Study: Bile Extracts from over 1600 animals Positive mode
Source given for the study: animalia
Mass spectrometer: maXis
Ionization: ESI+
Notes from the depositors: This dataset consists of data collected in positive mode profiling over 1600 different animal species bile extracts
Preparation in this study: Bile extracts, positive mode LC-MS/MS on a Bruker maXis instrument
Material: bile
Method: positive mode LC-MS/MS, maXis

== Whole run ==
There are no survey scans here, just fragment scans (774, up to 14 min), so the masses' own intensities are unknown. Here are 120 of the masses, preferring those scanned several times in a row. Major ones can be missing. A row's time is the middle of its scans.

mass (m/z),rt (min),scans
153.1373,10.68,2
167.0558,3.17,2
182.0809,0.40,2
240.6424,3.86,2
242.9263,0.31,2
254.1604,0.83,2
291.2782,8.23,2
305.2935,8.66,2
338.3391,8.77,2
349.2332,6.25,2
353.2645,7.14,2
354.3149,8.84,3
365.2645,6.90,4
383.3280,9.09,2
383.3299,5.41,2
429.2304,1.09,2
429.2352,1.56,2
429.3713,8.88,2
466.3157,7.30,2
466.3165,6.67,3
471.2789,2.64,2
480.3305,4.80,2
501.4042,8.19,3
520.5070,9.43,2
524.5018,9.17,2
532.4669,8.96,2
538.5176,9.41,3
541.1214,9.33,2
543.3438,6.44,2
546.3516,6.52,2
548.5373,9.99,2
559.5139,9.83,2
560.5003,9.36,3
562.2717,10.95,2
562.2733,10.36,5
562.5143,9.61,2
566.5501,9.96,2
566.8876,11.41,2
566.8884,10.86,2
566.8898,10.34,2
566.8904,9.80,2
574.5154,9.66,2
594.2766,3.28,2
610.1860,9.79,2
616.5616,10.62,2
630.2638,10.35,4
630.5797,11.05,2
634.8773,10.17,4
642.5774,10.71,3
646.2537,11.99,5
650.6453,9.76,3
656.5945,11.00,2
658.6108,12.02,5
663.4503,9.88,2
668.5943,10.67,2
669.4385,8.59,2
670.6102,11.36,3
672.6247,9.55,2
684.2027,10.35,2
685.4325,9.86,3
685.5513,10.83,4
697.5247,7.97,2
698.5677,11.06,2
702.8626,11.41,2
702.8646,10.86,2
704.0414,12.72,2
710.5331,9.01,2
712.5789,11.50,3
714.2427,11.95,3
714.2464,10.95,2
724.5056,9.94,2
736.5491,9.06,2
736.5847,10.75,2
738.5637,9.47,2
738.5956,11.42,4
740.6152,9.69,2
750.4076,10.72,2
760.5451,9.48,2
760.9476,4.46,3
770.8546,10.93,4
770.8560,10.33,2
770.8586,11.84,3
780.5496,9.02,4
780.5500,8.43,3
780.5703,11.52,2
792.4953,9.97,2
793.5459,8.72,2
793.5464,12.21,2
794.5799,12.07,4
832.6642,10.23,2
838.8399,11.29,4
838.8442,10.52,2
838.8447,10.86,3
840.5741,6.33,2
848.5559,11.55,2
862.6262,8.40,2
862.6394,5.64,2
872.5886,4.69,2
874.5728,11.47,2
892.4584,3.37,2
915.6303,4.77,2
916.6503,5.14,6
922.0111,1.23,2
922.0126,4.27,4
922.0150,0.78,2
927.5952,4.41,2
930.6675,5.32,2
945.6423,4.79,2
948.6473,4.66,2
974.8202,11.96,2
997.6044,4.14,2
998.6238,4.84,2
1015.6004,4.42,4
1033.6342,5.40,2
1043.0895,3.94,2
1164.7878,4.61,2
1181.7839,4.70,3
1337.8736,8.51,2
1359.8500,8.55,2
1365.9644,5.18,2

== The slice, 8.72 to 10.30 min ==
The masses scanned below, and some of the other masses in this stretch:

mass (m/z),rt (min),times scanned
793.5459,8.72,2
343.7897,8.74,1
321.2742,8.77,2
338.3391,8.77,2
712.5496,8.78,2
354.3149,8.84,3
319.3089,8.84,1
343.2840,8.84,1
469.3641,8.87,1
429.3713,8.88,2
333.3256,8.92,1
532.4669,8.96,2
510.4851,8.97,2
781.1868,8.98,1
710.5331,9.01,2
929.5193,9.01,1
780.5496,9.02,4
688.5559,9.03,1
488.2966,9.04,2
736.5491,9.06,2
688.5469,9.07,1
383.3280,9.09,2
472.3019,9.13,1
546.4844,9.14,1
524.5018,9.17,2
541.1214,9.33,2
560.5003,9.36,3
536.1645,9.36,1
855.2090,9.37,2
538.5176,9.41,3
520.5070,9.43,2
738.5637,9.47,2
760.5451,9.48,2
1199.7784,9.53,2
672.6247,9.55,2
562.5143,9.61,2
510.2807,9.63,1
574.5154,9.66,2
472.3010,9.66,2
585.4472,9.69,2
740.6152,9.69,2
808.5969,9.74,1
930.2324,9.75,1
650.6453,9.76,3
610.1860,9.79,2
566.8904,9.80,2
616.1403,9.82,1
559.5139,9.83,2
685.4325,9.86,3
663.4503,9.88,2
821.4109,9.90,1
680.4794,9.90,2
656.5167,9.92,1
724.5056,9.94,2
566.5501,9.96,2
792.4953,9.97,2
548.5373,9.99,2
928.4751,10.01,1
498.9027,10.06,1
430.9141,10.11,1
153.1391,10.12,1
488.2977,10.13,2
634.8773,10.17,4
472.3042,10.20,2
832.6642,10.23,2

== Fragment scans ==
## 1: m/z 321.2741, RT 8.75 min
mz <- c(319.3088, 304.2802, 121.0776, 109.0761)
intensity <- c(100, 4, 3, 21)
Ion formula probably C19H38NaO2+. This ion alone may not settle the call. Much of the strong signal is not assigned to this ion.

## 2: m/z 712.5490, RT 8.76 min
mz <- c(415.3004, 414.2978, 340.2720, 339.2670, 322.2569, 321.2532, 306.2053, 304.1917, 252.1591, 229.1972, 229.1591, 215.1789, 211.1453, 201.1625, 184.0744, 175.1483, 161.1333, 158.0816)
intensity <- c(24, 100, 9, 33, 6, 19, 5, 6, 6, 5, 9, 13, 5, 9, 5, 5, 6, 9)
[M+H]+ of C44H73NO6; a weak lead is CCCCCC=CCC=CCCCCCCCC(=O)OC1CCC2(C)C(CCC3C2CC(O)C2(C)C(C(C)CCC(=O)NCC(=O)O)CCC32)C1 or something close to it. Confidence 0.58.
Fragment ions:
  158.0816: C7H12NO3+
  161.1333: C12H17+
  175.1483: C13H19+
  201.1625: C15H21+
  215.1789: C16H23+
  229.1591: C16H21O+
  252.1591: C14H22NO3+
  304.1917: C18H26NO3+
  306.2053: C18H28NO3+
  339.2670: C24H35O+
  414.2978: C26H40NO3+

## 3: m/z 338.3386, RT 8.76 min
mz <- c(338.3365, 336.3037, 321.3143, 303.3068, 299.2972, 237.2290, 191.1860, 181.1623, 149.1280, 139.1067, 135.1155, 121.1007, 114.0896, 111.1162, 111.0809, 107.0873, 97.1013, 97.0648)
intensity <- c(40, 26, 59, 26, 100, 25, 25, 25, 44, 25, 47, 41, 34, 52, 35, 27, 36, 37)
Ion formula probably C22H44NO+. Much of the strong signal is not assigned to this ion.

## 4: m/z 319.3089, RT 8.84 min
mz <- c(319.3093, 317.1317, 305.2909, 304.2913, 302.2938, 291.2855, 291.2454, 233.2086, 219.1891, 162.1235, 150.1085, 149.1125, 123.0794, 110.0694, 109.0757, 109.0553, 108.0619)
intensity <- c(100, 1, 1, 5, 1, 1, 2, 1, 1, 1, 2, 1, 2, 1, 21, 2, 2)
Ion formula probably C21H39N2+. This scan alone may not settle the call. Confidence 0.80.
Fragment ions:
  109.0757: C6H9N2+
  319.3093: C21H39N2+ (precursor)

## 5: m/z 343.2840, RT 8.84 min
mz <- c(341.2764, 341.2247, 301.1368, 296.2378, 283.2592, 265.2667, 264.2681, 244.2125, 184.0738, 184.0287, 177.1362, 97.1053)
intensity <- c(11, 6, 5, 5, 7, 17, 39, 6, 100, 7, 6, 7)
Formula candidates: C21H35N4+ 0.09. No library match.

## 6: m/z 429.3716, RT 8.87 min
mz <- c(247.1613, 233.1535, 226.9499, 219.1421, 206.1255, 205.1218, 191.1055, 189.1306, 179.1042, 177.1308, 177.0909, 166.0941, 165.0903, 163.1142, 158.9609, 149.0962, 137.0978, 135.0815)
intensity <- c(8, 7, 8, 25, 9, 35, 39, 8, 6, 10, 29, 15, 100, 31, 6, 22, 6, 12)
The ion is C29H49O2+. This scan alone may not settle the call. Confidence 0.96.
Fragment ions:
  135.0815: C9H11O+
  149.0962: C10H13O+
  165.0903: C10H13O2+
  177.0909: C11H13O2+
  191.1055: C12H15O2+
  205.1218: C13H17O2+
  233.1535: C15H21O2+

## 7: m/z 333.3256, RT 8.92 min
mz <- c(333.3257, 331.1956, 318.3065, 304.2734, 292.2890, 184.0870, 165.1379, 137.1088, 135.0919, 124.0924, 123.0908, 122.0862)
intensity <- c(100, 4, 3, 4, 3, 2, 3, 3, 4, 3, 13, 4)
The ion is C22H41N2+.

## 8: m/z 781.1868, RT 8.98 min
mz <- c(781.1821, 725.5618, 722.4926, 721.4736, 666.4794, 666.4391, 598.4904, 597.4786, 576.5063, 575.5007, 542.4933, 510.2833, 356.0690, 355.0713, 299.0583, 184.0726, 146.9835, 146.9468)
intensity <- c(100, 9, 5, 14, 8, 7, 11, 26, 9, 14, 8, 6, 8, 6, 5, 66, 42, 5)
Likely siloxane background ion. This scan alone may not settle the call. Confidence 0.93.

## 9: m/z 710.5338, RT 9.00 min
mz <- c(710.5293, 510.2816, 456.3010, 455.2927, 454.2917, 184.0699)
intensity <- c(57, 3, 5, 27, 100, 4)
Likely formula C42H73NO6 ([M+Na]+, ion C42H73NNaO6+). This scan alone may not settle the call. Confidence 0.88.
Possible structures for C42H73NO6 [M+Na]+ (probability):
  CCCCCCCCCCCCCCCC(=O)OC1CCC2(C)C(CCC3C2CC(O)C2(C)C(C(C)CCC(=O)NCC(=O)O)CCC32)C1 (0.29)
  CCCCCCCCCCCCCCCC(=O)OC1CCC2(C)C(C1)CC(O)C1C2CCC2(C)C(C(C)CCC(=O)NCC(=O)O)CCC12 (in silico) (0.08)
  CCCCCCCCCCCCCCCC(=O)OC1CC2CC(O)CCC2(C)C2CCC3(C)C(C(C)CCC(=O)NCC(=O)O)CCC3C12 (in silico) (0.03)
  not listed (0.60)
Fragment ions:
  454.2917: C26H41NNaO4+
  710.5293: C42H73NNaO6+ (precursor)

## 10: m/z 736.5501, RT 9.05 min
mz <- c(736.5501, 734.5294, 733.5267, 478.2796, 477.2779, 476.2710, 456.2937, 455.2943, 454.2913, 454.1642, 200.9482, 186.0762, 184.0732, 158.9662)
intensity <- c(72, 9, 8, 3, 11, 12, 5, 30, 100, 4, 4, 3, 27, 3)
Likely formula C44H75NO6 ([M+Na]+, ion C44H75NNaO6+). This scan alone may not settle the call. Confidence 0.72.
Possible structures for C44H75NO6 [M+Na]+ (probability):
  CCCCCCCCC=CCCCCCCCC(=O)OC1CCC2(C)C(CCC3C2CC(O)C2(C)C(C(C)CCC(=O)NCC(=O)O)CCC32)C1 (in silico) (0.10)
  CCCCCCCCC=CCCCCCCCC(=O)OC1CC2CC(O)CCC2(C)C2CCC3(C)C(C(C)CCC(=O)NCC(=O)O)CCC3C12 (in silico) (0.03)
  not listed (0.87)

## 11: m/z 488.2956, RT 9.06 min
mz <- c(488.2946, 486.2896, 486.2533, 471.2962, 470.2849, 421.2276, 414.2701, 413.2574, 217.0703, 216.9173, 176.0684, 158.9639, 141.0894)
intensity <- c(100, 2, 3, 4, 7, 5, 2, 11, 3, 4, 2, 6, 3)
The ion is C26H43NNaO6+.

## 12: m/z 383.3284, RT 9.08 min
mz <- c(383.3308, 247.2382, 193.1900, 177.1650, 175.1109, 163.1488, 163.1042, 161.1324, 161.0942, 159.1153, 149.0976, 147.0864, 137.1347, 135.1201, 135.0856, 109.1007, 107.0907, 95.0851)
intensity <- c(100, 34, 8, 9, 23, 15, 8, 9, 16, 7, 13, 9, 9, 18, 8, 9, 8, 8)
Ion formula probably C27H43O+.

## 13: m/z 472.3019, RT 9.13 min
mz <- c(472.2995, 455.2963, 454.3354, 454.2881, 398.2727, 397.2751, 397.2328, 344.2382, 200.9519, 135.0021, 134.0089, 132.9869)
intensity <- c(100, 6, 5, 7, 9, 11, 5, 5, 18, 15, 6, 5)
Ion formula probably C26H43NNaO5+. The call may need more than this one scan.

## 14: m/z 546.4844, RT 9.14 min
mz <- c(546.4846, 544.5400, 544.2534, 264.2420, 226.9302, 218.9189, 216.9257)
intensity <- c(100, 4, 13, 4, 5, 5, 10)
Ion formula probably C35H64NO3+. This scan alone may not settle the call.

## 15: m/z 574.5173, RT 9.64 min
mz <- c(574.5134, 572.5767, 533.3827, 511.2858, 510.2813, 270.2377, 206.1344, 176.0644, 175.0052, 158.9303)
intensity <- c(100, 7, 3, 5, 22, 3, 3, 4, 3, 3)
The ion is C35H69NNaO3+. This ion alone may not settle the call.

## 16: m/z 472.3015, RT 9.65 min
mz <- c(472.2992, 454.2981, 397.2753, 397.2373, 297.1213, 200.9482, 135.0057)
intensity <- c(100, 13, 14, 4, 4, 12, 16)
[M+Na]+ of C26H43NO5; probably glycodeoxycholic acid, CC(CCC(=O)NCC(=O)O)C1CCC2C3CCC4CC(O)CCC4(C)C3CC(O)C12C or a near isomer.

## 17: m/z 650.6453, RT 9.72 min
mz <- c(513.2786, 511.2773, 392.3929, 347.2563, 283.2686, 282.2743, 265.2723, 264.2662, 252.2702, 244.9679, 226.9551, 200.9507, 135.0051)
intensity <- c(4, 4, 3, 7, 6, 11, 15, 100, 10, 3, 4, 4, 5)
A weak lead: Cer 42:1;O2, C42H83NO3, [M+H]+. This scan alone may not settle the call. Confidence 0.70.
Fragment ions:
  252.2702: C17H34N+
  264.2662: C18H34N+

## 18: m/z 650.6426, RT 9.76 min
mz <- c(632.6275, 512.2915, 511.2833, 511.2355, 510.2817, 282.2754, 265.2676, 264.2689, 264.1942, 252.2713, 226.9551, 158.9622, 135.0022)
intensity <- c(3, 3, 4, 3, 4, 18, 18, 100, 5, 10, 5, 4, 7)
A weak lead: Cer 42:1;O2, C42H83NO3, [M+H]+. This scan alone may not settle the call. Confidence 0.70.
Fragment ions:
  264.2689: C18H34N+

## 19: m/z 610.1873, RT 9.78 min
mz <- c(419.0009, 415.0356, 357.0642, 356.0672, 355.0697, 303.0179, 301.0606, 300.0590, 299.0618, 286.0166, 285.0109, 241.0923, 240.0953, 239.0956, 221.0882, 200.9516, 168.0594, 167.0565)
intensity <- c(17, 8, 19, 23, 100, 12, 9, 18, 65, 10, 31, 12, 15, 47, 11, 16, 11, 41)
Likely siloxane background ion. Confidence 0.95.

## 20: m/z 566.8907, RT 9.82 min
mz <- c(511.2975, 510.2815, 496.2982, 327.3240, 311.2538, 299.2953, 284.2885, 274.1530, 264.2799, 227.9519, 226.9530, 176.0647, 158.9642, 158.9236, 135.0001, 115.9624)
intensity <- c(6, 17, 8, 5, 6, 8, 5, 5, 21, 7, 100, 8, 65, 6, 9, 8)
Likely salt cluster ion. Confidence 0.86.

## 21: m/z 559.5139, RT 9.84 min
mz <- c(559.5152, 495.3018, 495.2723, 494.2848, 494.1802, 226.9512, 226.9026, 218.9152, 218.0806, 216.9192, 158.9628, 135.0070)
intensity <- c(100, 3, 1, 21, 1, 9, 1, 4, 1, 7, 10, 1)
Likely inorganic or metal-containing ion. This scan alone may not settle the call. Confidence 0.73.

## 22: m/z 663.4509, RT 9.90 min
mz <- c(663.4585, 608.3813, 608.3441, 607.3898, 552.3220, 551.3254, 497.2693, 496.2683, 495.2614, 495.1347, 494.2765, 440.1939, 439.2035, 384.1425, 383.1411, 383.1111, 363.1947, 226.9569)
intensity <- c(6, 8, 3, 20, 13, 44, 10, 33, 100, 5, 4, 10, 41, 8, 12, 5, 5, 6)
[M+H]+ of C42H63O4P, probably Tris(2,4-di-tert-butylphenyl)phosphate, CC(C)(C)c1ccc(OP(=O)(Oc2ccc(C(C)(C)C)cc2C(C)(C)C)Oc2ccc(C(C)(C)C)cc2C(C)(C)C)c(C(C)(C)C)c1. Confidence 0.81.
Possible structures for C42H63O4P [M+H]+ (probability):
  Tris(2,4-di-tert-butylphenyl)phosphate, CC(C)(C)c1ccc(OP(=O)(Oc2ccc(C(C)(C)C)cc2C(C)(C)C)Oc2ccc(C(C)(C)C)cc2C(C)(C)C)c(C(C)(C)C)c1 (0.81)
  not listed (0.19)
Fragment ions:
  383.1411: C22H24O4P+
  439.2035: C26H32O4P+
  495.2614: C30H40O4P+
  551.3254: C34H48O4P+
  607.3898: C38H56O4P+ loss of C4H8
  663.4585: C42H64O4P+ (precursor)

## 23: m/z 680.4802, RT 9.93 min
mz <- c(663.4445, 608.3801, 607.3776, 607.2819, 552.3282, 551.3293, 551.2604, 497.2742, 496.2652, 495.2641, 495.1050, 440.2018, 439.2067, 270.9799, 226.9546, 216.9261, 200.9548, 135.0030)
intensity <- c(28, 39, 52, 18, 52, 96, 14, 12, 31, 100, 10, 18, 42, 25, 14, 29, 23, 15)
Comes out with scan 22, and the two masses fit one molecule, C42H63O4P, as [M+H]+ there and [M+NH4]+ here. That would make the ion C42H67NO4P+.

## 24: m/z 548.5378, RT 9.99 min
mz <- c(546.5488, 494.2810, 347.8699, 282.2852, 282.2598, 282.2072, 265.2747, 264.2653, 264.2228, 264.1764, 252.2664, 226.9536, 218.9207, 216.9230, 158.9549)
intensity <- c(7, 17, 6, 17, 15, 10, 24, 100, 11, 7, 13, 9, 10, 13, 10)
The ion is C36H70NO2+. This scan alone may not settle the call. Much of the strong signal is not assigned to this ion.

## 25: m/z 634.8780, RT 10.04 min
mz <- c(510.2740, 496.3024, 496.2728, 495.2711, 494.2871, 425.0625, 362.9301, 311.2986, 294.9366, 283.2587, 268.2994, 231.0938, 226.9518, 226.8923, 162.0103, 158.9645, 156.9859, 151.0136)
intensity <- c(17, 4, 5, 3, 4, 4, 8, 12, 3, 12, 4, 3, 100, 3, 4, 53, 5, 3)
Likely salt cluster ion. Confidence 0.80.

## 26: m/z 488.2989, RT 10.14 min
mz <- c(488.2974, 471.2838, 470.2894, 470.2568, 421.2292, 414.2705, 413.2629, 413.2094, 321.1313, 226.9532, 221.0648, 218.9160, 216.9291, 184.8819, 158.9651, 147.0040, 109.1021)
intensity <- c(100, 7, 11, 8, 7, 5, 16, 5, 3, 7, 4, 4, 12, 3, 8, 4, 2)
Ion formula probably C26H43NNaO6+. This scan alone may not settle the call.

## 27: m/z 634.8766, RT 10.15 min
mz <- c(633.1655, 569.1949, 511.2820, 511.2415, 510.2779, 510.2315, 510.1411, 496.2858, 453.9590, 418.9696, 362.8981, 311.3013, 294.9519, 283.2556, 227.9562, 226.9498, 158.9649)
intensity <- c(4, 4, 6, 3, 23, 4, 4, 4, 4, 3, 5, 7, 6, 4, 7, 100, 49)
Likely salt cluster ion. Confidence 0.80.

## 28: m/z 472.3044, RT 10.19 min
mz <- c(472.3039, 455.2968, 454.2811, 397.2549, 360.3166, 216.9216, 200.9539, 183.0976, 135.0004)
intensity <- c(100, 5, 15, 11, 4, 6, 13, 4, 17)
Ion formula probably C26H43NNaO5+. This scan alone may not settle the call.

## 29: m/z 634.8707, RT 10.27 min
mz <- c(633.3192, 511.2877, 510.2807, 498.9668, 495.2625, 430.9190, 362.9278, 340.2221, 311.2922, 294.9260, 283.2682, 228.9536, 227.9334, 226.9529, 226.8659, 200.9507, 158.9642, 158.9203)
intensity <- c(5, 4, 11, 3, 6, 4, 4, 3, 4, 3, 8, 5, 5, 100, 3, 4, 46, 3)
Likely inorganic or metal-containing ion. This scan alone may not settle the call. Confidence 0.78.

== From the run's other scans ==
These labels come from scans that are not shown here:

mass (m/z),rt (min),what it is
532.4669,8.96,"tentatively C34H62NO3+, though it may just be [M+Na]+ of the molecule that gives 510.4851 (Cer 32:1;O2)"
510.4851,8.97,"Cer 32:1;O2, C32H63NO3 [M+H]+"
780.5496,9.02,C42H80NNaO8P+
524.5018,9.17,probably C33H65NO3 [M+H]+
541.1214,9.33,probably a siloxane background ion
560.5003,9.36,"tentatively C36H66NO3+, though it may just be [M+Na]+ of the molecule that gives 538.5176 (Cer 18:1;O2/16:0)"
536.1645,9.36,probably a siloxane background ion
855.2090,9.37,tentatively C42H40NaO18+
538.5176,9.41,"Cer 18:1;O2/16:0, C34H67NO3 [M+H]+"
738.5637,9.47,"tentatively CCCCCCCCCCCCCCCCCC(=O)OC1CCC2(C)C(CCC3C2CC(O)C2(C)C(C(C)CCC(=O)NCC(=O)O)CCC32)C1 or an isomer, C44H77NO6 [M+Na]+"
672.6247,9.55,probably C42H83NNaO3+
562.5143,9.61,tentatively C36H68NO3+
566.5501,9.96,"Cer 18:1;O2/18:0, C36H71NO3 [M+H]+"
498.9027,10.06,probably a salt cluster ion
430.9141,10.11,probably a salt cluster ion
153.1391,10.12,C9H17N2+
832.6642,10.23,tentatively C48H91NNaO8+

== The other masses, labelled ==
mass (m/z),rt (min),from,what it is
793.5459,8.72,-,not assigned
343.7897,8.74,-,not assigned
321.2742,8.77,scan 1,tentatively C19H38NaO2+ (the spectrum may be mixed)
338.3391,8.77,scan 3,tentatively C22H44NO+ (the spectrum may be mixed)
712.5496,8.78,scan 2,"tentatively CCCCCC=CCC=CCCCCCCCC(=O)OC1CCC2(C)C(CCC3C2CC(O)C2(C)C(C(C)CCC(=O)NCC(=O)O)CCC32)C1 or an isomer, C44H73NO6 [M+H]+"
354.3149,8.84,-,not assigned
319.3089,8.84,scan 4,tentatively C21H39N2+
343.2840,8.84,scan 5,not assigned
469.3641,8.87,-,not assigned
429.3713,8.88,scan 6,probably C29H49O2+
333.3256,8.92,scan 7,probably C22H41N2+
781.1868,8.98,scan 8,probably a siloxane background ion
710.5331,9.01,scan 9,probably C42H73NO6 [M+Na]+
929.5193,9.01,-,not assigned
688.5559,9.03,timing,probably [M+H]+ of the molecule that gives 710.5331 (C42H73NO6)
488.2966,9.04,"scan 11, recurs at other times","probably C26H43NNaO6+ (perhaps background, or a peak's tail)"
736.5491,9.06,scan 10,probably C44H75NO6 [M+Na]+
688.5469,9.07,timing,probably [M+H]+ of the molecule that gives 710.5331 (C42H73NO6)
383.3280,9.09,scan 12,tentatively C27H43O+
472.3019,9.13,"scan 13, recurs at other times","tentatively C26H43NNaO5+ (perhaps background, or a peak's tail)"
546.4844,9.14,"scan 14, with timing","tentatively C35H64NO3+, though it may just be [M+Na]+ of the molecule that gives 524.5018 (C33H65NO3)"
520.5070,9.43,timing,probably [M+H-H2O]+ of the molecule that gives 538.5176 (Cer 18:1;O2/16:0)
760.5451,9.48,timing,probably [M+2Na-H]+ of the molecule that gives 738.5637 (C44H77NO6)
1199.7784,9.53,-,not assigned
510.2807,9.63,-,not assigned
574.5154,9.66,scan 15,probably C35H69NNaO3+
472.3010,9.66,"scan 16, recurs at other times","likely glycodeoxycholic acid or an isomer, C26H43NO5 [M+Na]+ (perhaps background, or a peak's tail)"
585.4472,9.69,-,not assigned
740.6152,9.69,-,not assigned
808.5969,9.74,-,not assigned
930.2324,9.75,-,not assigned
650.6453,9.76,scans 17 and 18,"tentatively Cer 42:1;O2, C42H83NO3 [M+H]+"
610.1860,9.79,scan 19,probably a siloxane background ion
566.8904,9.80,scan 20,probably a salt cluster ion
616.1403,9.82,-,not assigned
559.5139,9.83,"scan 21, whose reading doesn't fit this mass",not assigned
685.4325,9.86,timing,"probably [M+Na]+ of the molecule that gives 663.4503 (likely Tris(2,4-di-tert-butylphenyl)phosphate), usually a lab contaminant"
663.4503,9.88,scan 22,"likely Tris(2,4-di-tert-butylphenyl)phosphate, C42H63O4P [M+H]+, usually a lab contaminant"
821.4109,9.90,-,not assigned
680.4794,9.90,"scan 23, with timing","probably [M+NH4]+ of the molecule that gives 663.4503 (likely Tris(2,4-di-tert-butylphenyl)phosphate), usually a lab contaminant"
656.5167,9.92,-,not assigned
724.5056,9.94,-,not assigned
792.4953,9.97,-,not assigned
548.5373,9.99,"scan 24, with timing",probably [M+H-H2O]+ of the molecule that gives 566.5501 (Cer 18:1;O2/18:0)
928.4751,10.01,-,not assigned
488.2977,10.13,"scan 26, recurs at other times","tentatively C26H43NNaO6+ (perhaps background, or a peak's tail)"
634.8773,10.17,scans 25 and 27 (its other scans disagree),probably a salt cluster ion
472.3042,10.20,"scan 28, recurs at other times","tentatively C26H43NNaO5+ (perhaps background, or a peak's tail)"

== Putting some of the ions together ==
- At 9.01 min, 3 masses probably come from one molecule, C42H73NO6: 710.5331 [M+Na]+, 688.5469 [M+H]+ and 688.5559 [M+H]+.
- At 9.41 min, 2 masses probably come from one molecule, Cer 18:1;O2/16:0 (C34H67NO3): 538.5176 [M+H]+ and 520.5070 [M+H-H2O]+.
- At 9.47 min, 2 masses probably come from one molecule, tentatively CCCCCCCCCCCCCCCCCC(=O)OC1CCC2(C)C(CCC3C2CC(O)C2(C)C(C(C)CCC(=O)NCC(=O)O)CCC32)C1 or an isomer (C44H77NO6): 738.5637 [M+Na]+ and 760.5451 [M+2Na-H]+.
- At 9.88 min, 3 masses probably come from one molecule, likely Tris(2,4-di-tert-butylphenyl)phosphate (C42H63O4P), usually a lab contaminant: 663.4503 [M+H]+, 685.4325 [M+Na]+ and 680.4794 [M+NH4]+.
- At 9.96 min, 2 masses probably come from one molecule, Cer 18:1;O2/18:0 (C36H71NO3): 566.5501 [M+H]+ and 548.5373 [M+H-H2O]+.